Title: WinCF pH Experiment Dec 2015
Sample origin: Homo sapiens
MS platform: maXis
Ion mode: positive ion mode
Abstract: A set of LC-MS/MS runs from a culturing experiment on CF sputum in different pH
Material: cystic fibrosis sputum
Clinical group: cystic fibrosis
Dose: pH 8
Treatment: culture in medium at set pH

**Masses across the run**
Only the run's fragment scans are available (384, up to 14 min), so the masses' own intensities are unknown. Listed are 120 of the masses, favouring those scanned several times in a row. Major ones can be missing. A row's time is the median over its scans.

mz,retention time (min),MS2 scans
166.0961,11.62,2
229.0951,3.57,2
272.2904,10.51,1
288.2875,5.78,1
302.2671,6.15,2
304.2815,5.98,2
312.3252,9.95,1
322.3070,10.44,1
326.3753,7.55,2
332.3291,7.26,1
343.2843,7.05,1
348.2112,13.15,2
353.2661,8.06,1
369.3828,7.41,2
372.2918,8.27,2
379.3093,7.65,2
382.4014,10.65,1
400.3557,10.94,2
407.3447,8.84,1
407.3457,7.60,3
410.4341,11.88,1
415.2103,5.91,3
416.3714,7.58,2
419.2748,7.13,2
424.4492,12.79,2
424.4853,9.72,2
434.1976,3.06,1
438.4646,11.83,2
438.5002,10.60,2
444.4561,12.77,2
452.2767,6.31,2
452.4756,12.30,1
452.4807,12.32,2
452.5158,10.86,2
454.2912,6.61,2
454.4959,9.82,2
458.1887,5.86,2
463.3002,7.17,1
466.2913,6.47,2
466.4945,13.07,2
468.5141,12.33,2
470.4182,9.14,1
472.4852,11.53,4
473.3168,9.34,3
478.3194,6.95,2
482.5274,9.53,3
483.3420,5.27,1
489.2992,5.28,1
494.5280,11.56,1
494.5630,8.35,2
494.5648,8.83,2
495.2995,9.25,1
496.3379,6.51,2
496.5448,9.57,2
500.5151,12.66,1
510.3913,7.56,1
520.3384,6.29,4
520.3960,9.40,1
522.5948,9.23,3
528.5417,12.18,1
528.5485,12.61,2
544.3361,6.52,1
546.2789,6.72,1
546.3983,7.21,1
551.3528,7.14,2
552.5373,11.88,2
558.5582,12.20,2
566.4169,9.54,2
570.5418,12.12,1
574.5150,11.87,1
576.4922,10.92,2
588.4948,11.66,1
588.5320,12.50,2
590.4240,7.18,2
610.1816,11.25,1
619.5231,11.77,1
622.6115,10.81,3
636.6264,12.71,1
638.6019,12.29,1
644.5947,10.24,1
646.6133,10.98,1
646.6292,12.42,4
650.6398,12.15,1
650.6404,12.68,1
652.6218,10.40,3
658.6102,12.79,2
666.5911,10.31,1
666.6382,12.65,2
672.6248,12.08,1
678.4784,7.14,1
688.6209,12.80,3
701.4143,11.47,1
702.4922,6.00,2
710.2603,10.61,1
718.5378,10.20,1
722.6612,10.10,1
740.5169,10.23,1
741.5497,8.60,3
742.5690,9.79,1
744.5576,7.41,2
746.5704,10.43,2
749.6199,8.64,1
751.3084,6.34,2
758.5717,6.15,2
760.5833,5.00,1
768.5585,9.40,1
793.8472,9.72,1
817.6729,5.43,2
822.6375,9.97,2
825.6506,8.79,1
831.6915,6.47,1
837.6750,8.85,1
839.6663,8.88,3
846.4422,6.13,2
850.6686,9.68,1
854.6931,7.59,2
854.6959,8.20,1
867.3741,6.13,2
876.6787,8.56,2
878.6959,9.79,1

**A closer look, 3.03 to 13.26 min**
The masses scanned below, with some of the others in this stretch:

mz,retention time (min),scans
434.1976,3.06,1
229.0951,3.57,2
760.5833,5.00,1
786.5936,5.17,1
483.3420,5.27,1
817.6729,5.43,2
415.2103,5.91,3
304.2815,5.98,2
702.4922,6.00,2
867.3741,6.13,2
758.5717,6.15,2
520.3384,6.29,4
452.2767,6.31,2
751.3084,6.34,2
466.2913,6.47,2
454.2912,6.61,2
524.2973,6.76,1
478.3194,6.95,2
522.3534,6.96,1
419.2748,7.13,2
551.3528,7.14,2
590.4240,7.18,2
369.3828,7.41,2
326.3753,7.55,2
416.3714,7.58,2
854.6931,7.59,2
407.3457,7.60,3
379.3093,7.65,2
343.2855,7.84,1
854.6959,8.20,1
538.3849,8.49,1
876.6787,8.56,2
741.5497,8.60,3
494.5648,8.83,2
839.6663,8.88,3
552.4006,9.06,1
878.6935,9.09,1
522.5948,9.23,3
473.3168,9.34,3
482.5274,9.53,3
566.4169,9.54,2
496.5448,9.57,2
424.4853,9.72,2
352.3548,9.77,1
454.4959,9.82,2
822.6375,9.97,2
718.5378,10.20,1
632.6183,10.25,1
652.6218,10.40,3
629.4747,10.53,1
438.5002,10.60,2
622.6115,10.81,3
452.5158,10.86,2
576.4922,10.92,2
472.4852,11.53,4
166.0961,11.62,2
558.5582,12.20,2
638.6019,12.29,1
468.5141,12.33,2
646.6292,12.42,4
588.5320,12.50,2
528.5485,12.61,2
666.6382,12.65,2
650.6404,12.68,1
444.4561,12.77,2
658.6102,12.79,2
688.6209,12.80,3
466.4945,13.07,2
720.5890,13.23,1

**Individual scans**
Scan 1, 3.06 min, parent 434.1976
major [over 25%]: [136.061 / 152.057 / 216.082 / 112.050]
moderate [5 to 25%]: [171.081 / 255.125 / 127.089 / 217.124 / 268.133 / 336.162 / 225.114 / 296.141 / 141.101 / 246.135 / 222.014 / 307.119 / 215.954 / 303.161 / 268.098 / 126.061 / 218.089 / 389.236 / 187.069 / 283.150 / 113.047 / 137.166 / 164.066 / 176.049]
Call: Fragments with one fitting formula: 112.050 C4H6N3O+.

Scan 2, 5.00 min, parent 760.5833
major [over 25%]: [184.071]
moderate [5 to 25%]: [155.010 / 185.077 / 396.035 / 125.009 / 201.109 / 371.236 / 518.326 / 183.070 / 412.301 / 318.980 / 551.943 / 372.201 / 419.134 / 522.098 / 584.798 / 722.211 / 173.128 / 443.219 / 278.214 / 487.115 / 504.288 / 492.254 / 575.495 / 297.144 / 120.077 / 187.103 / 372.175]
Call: Fragments are those of a phosphatidylcholine. Mass fits PC 34:1, C42H82NO8P, as [M+H]+. Sum composition; the individual chains are not resolved.
Peak formulas, by exact mass: m/z 412.301 C30H38N+; m/z 297.144 C12H26O6P+; m/z 155.010 C3H8O5P+

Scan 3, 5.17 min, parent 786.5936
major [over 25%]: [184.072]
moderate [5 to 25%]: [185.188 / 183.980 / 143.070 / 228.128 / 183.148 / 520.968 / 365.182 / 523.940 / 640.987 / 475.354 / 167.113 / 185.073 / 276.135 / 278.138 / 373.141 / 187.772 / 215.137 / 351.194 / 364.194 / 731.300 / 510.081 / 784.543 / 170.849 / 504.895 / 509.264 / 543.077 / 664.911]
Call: Lipid: PC 36:2 (C44H84NO8P, [M+H]+). Only the total of carbons and double bonds is known.
Peak formulas, by exact mass: m/z 475.354 C26H52O5P+; m/z 278.138 C15H20NO4+; m/z 143.070 C7H11O3+

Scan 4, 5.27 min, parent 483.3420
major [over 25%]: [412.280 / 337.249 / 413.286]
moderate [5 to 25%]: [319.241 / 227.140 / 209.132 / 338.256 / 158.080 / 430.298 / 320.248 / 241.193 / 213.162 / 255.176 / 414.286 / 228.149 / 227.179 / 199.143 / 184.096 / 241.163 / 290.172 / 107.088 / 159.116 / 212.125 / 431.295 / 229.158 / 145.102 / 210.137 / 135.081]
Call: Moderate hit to glycocholic acid, C(CC(=O)NCC(=O)O)C(C)C1CCC2C3C(O)CC4CC(O)CCC4(C)C3CC(O)C12C; C26H43NO6 as [M+NH4]+. The formula is firmer than the structure. Class: Steroids and steroid derivatives.
Peak formulas, by exact mass: m/z 338.256 C19H34N2O3+•; m/z 319.241 C24H31+; m/z 241.193 C18H25+; m/z 229.158 C16H21O+; m/z 227.179 C17H23+; m/z 213.162 C16H21+; m/z 209.132 C16H17+; m/z 199.143 C10H19N2O2+; m/z 159.116 C12H15+; m/z 158.080 C7H12NO3+

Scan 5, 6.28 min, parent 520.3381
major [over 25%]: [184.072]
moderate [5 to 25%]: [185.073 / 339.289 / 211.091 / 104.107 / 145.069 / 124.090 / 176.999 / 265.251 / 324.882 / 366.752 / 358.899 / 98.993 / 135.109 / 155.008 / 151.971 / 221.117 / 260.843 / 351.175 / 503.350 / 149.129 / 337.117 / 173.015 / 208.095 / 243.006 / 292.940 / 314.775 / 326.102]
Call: [M+H]+ of LPC 18:2, C26H50NO7P (rule-based lipid annotation).
Peak formulas, by exact mass: m/z 339.289 C21H39O3+; m/z 265.251 C18H33O+; m/z 221.117 C13H17O3+; m/z 208.095 C11H14NO3+; m/z 104.107 C5H14NO+

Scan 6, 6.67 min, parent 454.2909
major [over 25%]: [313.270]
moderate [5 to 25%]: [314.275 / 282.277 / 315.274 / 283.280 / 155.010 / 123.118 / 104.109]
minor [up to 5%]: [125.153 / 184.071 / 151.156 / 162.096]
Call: Lipid: LPE 16:0 (C21H44NO7P, [M+H]+). Branching and the place of the chain on the backbone are not determined.
Peak formulas, by exact mass: m/z 282.277 C18H36NO+; m/z 155.010 C3H8O5P+

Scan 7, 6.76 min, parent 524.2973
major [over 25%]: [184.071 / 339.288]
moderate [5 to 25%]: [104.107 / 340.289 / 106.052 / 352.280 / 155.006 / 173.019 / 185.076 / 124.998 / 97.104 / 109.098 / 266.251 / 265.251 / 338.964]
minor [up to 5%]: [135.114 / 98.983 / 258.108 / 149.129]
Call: Lipid LPS 18:1 (C24H46NO9P, [M+H]+); chains and positions are not fixed. Confidence 0.94.
Peak formulas, by exact mass: m/z 339.288 C21H39O3+; m/z 265.251 C18H33O+; m/z 258.108 C8H21NO6P+; m/z 124.998 C2H6O4P+; m/z 104.107 C5H14NO+; m/z 98.983 H4O4P+

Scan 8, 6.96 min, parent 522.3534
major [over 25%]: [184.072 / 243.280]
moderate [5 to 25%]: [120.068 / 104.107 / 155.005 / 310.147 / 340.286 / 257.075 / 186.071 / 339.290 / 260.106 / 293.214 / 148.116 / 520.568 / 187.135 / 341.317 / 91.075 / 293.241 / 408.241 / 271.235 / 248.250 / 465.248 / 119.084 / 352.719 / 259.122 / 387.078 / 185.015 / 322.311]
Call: Fragments are those of a lysophosphatidylcholine. Mass fits LPC 18:1, C26H52NO7P, as [M+H]+.
Peak formulas, by exact mass: m/z 408.241 C23H37O4P+•; m/z 341.317 C25H41+; m/z 340.286 C20H38NO3+; m/z 322.311 C21H40NO+; m/z 187.135 C13H17N+•; m/z 104.107 C5H14NO+; m/z 91.075 C4H11O2+

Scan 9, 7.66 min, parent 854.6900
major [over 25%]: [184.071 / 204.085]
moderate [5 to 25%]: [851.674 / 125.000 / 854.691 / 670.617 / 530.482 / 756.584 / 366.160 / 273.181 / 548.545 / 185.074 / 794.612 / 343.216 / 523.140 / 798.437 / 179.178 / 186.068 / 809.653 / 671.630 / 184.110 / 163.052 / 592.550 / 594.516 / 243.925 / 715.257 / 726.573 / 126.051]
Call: [M+H]+ of PC O-42:3, C50H96NO7P (rule-based lipid annotation).
Peak formulas, by exact mass: m/z 854.691 C50H97NO7P+ precursor; m/z 756.584 C43H83NO7P+; m/z 726.573 C42H81NO6P+; m/z 671.630 C45H83O3+; m/z 594.516 C33H73NO5P+; m/z 179.178 C13H23+; m/z 163.052 C6H12O3P+; m/z 125.000 C2H6O4P+

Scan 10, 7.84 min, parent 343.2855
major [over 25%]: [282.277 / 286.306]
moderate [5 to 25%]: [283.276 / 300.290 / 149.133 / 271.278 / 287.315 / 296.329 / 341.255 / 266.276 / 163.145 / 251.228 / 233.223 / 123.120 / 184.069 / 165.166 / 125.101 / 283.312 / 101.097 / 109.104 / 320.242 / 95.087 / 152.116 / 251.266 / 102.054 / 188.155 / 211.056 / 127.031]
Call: Fragments with one fitting formula: 102.054 C4H8NO2+.

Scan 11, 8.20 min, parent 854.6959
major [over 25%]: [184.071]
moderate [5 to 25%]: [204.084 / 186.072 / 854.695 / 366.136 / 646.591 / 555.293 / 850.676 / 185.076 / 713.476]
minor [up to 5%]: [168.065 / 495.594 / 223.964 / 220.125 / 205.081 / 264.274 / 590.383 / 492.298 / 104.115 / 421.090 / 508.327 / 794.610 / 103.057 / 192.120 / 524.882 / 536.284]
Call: ether phosphatidylcholine; PC O-42:3; C50H96NO7P; [M+H]+.
Peak formulas, by exact mass: m/z 854.695 C50H97NO7P+ precursor; m/z 168.065 C8H10NO3+

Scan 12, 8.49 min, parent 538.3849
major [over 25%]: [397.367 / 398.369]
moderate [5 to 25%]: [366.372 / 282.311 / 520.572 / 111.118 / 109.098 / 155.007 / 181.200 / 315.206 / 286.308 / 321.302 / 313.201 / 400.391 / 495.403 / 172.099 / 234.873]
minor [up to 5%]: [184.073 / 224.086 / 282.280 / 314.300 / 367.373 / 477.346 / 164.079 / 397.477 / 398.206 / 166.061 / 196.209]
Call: LPE 22:0, C27H56NO7P, [M+H]+; lysophosphatidylethanolamine by its class-specific fragments.
Peak formulas, by exact mass: m/z 397.367 C25H49O3+; m/z 366.372 C24H48NO+; m/z 286.308 C18H40NO+; m/z 282.280 C18H36NO+

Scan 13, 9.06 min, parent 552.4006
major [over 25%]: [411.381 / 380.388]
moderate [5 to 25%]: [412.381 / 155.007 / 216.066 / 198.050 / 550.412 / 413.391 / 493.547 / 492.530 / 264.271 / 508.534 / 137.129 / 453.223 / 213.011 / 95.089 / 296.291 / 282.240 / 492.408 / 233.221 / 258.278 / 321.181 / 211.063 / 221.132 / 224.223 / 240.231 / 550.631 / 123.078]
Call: Lipid: LPE 23:0 (C28H58NO7P, [M+H]+).
Peak formulas, by exact mass: m/z 411.381 C26H51O3+; m/z 380.388 C25H50NO+; m/z 321.181 C15H30O5P+; m/z 282.240 C17H32NO2+; m/z 258.278 C16H36NO+; m/z 240.231 C15H30NO+; m/z 221.132 C17H17+

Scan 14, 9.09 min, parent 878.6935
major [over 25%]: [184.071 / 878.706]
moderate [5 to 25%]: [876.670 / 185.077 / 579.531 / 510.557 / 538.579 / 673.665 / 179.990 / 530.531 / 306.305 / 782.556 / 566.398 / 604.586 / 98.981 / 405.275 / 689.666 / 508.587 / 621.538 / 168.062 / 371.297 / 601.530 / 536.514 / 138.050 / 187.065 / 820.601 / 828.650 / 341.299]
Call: [M+H]+ of PC O-44:5, C52H96NO7P (rule-based lipid annotation). Sum composition; the individual chains are not resolved.
Peak formulas, by exact mass: m/z 878.706 C52H97NO7P+ precursor; m/z 621.538 C39H74O3P+; m/z 601.530 C36H74O4P+; m/z 579.531 C37H71O4+; m/z 566.398 C32H57NO5P+; m/z 530.531 C36H68NO+; m/z 510.557 C34H72NO+

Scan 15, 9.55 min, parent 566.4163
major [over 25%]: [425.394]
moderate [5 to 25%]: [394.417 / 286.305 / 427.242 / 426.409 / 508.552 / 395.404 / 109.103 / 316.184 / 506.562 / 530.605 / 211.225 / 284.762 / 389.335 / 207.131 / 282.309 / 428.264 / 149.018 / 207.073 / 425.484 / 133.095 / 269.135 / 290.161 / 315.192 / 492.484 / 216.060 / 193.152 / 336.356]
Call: Level 3: LPE 24:0 | C29H60NO7P | [M+H]+.
Peak formulas, by exact mass: m/z 315.192 C13H32O6P+

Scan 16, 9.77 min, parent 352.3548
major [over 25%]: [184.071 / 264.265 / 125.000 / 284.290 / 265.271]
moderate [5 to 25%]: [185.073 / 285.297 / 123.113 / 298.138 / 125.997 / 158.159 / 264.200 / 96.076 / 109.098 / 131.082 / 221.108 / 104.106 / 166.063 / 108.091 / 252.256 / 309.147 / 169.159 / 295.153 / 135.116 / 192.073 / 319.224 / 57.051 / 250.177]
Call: Fragments with one fitting formula: 135.116 C10H15+, 104.106 C5H14NO+.

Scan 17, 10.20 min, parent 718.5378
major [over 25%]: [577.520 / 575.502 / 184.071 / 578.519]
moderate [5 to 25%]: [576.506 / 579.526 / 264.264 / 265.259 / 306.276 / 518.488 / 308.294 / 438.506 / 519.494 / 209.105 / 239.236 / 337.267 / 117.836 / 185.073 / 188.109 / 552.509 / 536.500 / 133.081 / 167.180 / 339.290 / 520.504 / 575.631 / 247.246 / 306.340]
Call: Ion formula C39H77NO8P+; adduct and structure open. Confidence 0.99. Class: Glycerophospholipids.
Peak formulas, by exact mass: m/z 577.520 C37H69O4+; m/z 575.502 C37H67O4+; m/z 536.500 C34H66NO3+; m/z 520.504 C34H66NO2+; m/z 519.494 C38H63+; m/z 518.488 C34H64NO2+; m/z 339.290 C21H39O3+; m/z 308.294 C20H38NO+; m/z 306.276 C20H36NO+; m/z 239.236 C16H31O+; m/z 209.105 C11H15NO3+•; m/z 167.180 C12H23+

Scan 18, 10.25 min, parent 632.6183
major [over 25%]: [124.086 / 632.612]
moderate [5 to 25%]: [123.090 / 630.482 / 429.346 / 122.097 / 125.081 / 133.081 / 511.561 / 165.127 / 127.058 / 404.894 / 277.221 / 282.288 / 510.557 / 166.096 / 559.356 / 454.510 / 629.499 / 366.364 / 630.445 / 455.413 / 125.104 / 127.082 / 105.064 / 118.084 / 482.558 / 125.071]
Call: Fragments with one fitting formula: 125.071 C6H9N2O+, 122.097 C8H12N+, 105.064 C3H9N2O2+.

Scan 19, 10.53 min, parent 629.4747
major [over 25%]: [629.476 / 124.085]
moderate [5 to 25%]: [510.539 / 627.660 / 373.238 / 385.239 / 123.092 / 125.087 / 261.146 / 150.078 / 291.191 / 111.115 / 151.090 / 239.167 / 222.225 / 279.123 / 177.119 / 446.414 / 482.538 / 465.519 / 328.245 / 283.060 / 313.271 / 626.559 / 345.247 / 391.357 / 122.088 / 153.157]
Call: Fragments with one fitting formula: 123.092 C7H11N2+, 111.115 C8H15+.

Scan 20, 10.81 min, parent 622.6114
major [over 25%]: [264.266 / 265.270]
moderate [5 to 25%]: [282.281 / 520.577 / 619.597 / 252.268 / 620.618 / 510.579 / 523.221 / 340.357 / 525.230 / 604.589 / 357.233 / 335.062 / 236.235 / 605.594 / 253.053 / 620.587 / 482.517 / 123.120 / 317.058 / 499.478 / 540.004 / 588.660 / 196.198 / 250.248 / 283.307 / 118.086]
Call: Level 3: Cer 18:1;O2/22:0 | C40H79NO3 | [M+H]+.
Peak formulas, by exact mass: m/z 520.577 C36H74N+; m/z 340.357 C22H46NO+; m/z 264.266 C18H34N+; m/z 252.268 C17H34N+; m/z 236.235 C16H30N+; m/z 118.086 C5H12NO2+

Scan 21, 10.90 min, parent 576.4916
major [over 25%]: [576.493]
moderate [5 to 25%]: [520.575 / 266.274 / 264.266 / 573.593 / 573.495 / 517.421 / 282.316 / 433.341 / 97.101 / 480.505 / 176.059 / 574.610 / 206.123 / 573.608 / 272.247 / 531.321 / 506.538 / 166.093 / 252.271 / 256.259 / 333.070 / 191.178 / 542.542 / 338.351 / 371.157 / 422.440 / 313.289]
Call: Best ion formula, uncertain: C34H67NNaO4+. This ion alone may not settle the call.

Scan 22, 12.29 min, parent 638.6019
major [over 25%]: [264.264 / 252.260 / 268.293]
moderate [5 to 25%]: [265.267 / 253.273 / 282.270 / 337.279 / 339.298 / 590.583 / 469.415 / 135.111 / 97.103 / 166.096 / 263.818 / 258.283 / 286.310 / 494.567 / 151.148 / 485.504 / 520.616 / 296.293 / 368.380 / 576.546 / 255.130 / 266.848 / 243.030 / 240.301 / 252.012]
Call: Best ion formula, uncertain: C40H80NO4+. Much of the strong signal is not assigned to this ion.

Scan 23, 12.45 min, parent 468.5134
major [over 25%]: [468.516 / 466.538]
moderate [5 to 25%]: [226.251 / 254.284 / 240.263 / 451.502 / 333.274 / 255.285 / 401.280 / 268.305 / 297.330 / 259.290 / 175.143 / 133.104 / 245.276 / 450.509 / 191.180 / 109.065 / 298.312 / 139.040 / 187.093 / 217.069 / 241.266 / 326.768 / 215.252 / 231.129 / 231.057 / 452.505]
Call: Fragments with one fitting formula: 109.065 C7H9O+.

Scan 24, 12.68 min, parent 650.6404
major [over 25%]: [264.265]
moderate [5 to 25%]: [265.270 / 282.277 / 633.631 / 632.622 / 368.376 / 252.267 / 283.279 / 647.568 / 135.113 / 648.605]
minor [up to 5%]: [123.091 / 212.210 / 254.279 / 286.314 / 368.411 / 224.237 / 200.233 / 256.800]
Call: [M+H]+ of Cer 18:1;O2/24:0, C42H83NO3 (rule-based lipid annotation).
Peak formulas, by exact mass: m/z 282.277 C18H36NO+; m/z 252.267 C17H34N+; m/z 224.237 C15H30N+

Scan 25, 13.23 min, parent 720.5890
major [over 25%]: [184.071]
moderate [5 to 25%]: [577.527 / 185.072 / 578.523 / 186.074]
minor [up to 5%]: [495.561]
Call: [M+H]+ of PC O-32:0, C40H82NO7P (rule-based lipid annotation). Sum composition; the individual chains are not resolved.
Peak formulas, by exact mass: m/z 578.523 C33H73NO4P+; m/z 577.527 C34H74O4P+

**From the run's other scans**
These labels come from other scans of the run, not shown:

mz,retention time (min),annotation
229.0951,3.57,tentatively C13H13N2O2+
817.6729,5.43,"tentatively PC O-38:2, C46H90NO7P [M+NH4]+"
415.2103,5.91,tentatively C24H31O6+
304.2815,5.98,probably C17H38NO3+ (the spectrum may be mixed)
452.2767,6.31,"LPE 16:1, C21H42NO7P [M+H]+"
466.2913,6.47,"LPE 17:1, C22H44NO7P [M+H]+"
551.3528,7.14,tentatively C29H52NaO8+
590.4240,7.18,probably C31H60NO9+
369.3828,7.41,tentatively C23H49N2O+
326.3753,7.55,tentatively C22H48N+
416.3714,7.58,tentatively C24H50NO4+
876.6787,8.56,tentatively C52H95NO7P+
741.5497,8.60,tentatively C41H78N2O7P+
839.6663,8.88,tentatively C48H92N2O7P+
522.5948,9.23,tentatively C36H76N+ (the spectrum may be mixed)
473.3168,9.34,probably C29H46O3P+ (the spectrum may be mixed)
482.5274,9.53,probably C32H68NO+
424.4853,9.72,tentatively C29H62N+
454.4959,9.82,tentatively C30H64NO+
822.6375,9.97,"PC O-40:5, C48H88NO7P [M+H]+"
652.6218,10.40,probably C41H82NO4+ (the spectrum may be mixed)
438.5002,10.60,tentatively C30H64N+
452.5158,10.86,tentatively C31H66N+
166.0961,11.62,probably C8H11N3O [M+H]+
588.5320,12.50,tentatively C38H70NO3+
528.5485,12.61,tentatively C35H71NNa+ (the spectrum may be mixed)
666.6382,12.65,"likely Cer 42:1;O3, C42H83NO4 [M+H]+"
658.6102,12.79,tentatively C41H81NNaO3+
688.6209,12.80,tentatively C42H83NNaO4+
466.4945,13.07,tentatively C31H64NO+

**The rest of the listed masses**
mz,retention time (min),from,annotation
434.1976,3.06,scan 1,no label
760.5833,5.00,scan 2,"PC 34:1, C42H82NO8P [M+H]+"
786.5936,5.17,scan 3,"PC 36:2, C44H84NO8P [M+H]+"
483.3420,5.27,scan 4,"tentatively glycocholic acid or an isomer, C26H43NO6 [M+NH4]+"
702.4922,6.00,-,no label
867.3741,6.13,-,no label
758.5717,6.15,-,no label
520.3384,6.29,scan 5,"LPC 18:2, C26H50NO7P [M+H]+"
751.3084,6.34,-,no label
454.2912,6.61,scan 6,"LPE 16:0, C21H44NO7P [M+H]+"
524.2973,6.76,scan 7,"LPS 18:1, C24H46NO9P [M+H]+"
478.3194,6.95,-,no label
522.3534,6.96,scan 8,"LPC 18:1, C26H52NO7P [M+H]+"
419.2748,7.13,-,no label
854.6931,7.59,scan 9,"PC O-42:3, C50H96NO7P [M+H]+"
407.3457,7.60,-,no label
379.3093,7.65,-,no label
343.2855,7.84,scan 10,no label
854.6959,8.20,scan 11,"PC O-42:3, C50H96NO7P [M+H]+"
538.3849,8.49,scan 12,"LPE 22:0, C27H56NO7P [M+H]+"
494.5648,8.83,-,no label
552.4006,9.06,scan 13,"LPE 23:0, C28H58NO7P [M+H]+"
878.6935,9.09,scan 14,"PC O-44:5, C52H96NO7P [M+H]+"
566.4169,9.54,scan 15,"LPE 24:0, C29H60NO7P [M+H]+"
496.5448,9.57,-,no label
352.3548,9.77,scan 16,no label
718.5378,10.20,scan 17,C39H77NO8P+
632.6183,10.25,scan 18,no label
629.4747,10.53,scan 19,no label
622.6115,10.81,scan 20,"Cer 18:1;O2/22:0, C40H79NO3 [M+H]+"
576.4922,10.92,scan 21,tentatively C34H67NNaO4+
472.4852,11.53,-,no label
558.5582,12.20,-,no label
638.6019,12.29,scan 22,tentatively C40H80NO4+ (the spectrum may be mixed)
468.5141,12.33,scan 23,no label
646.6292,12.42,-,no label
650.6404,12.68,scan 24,"Cer 18:1;O2/24:0, C42H83NO3 [M+H]+"
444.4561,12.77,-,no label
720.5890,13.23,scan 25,"PC O-32:0, C40H82NO7P [M+H]+"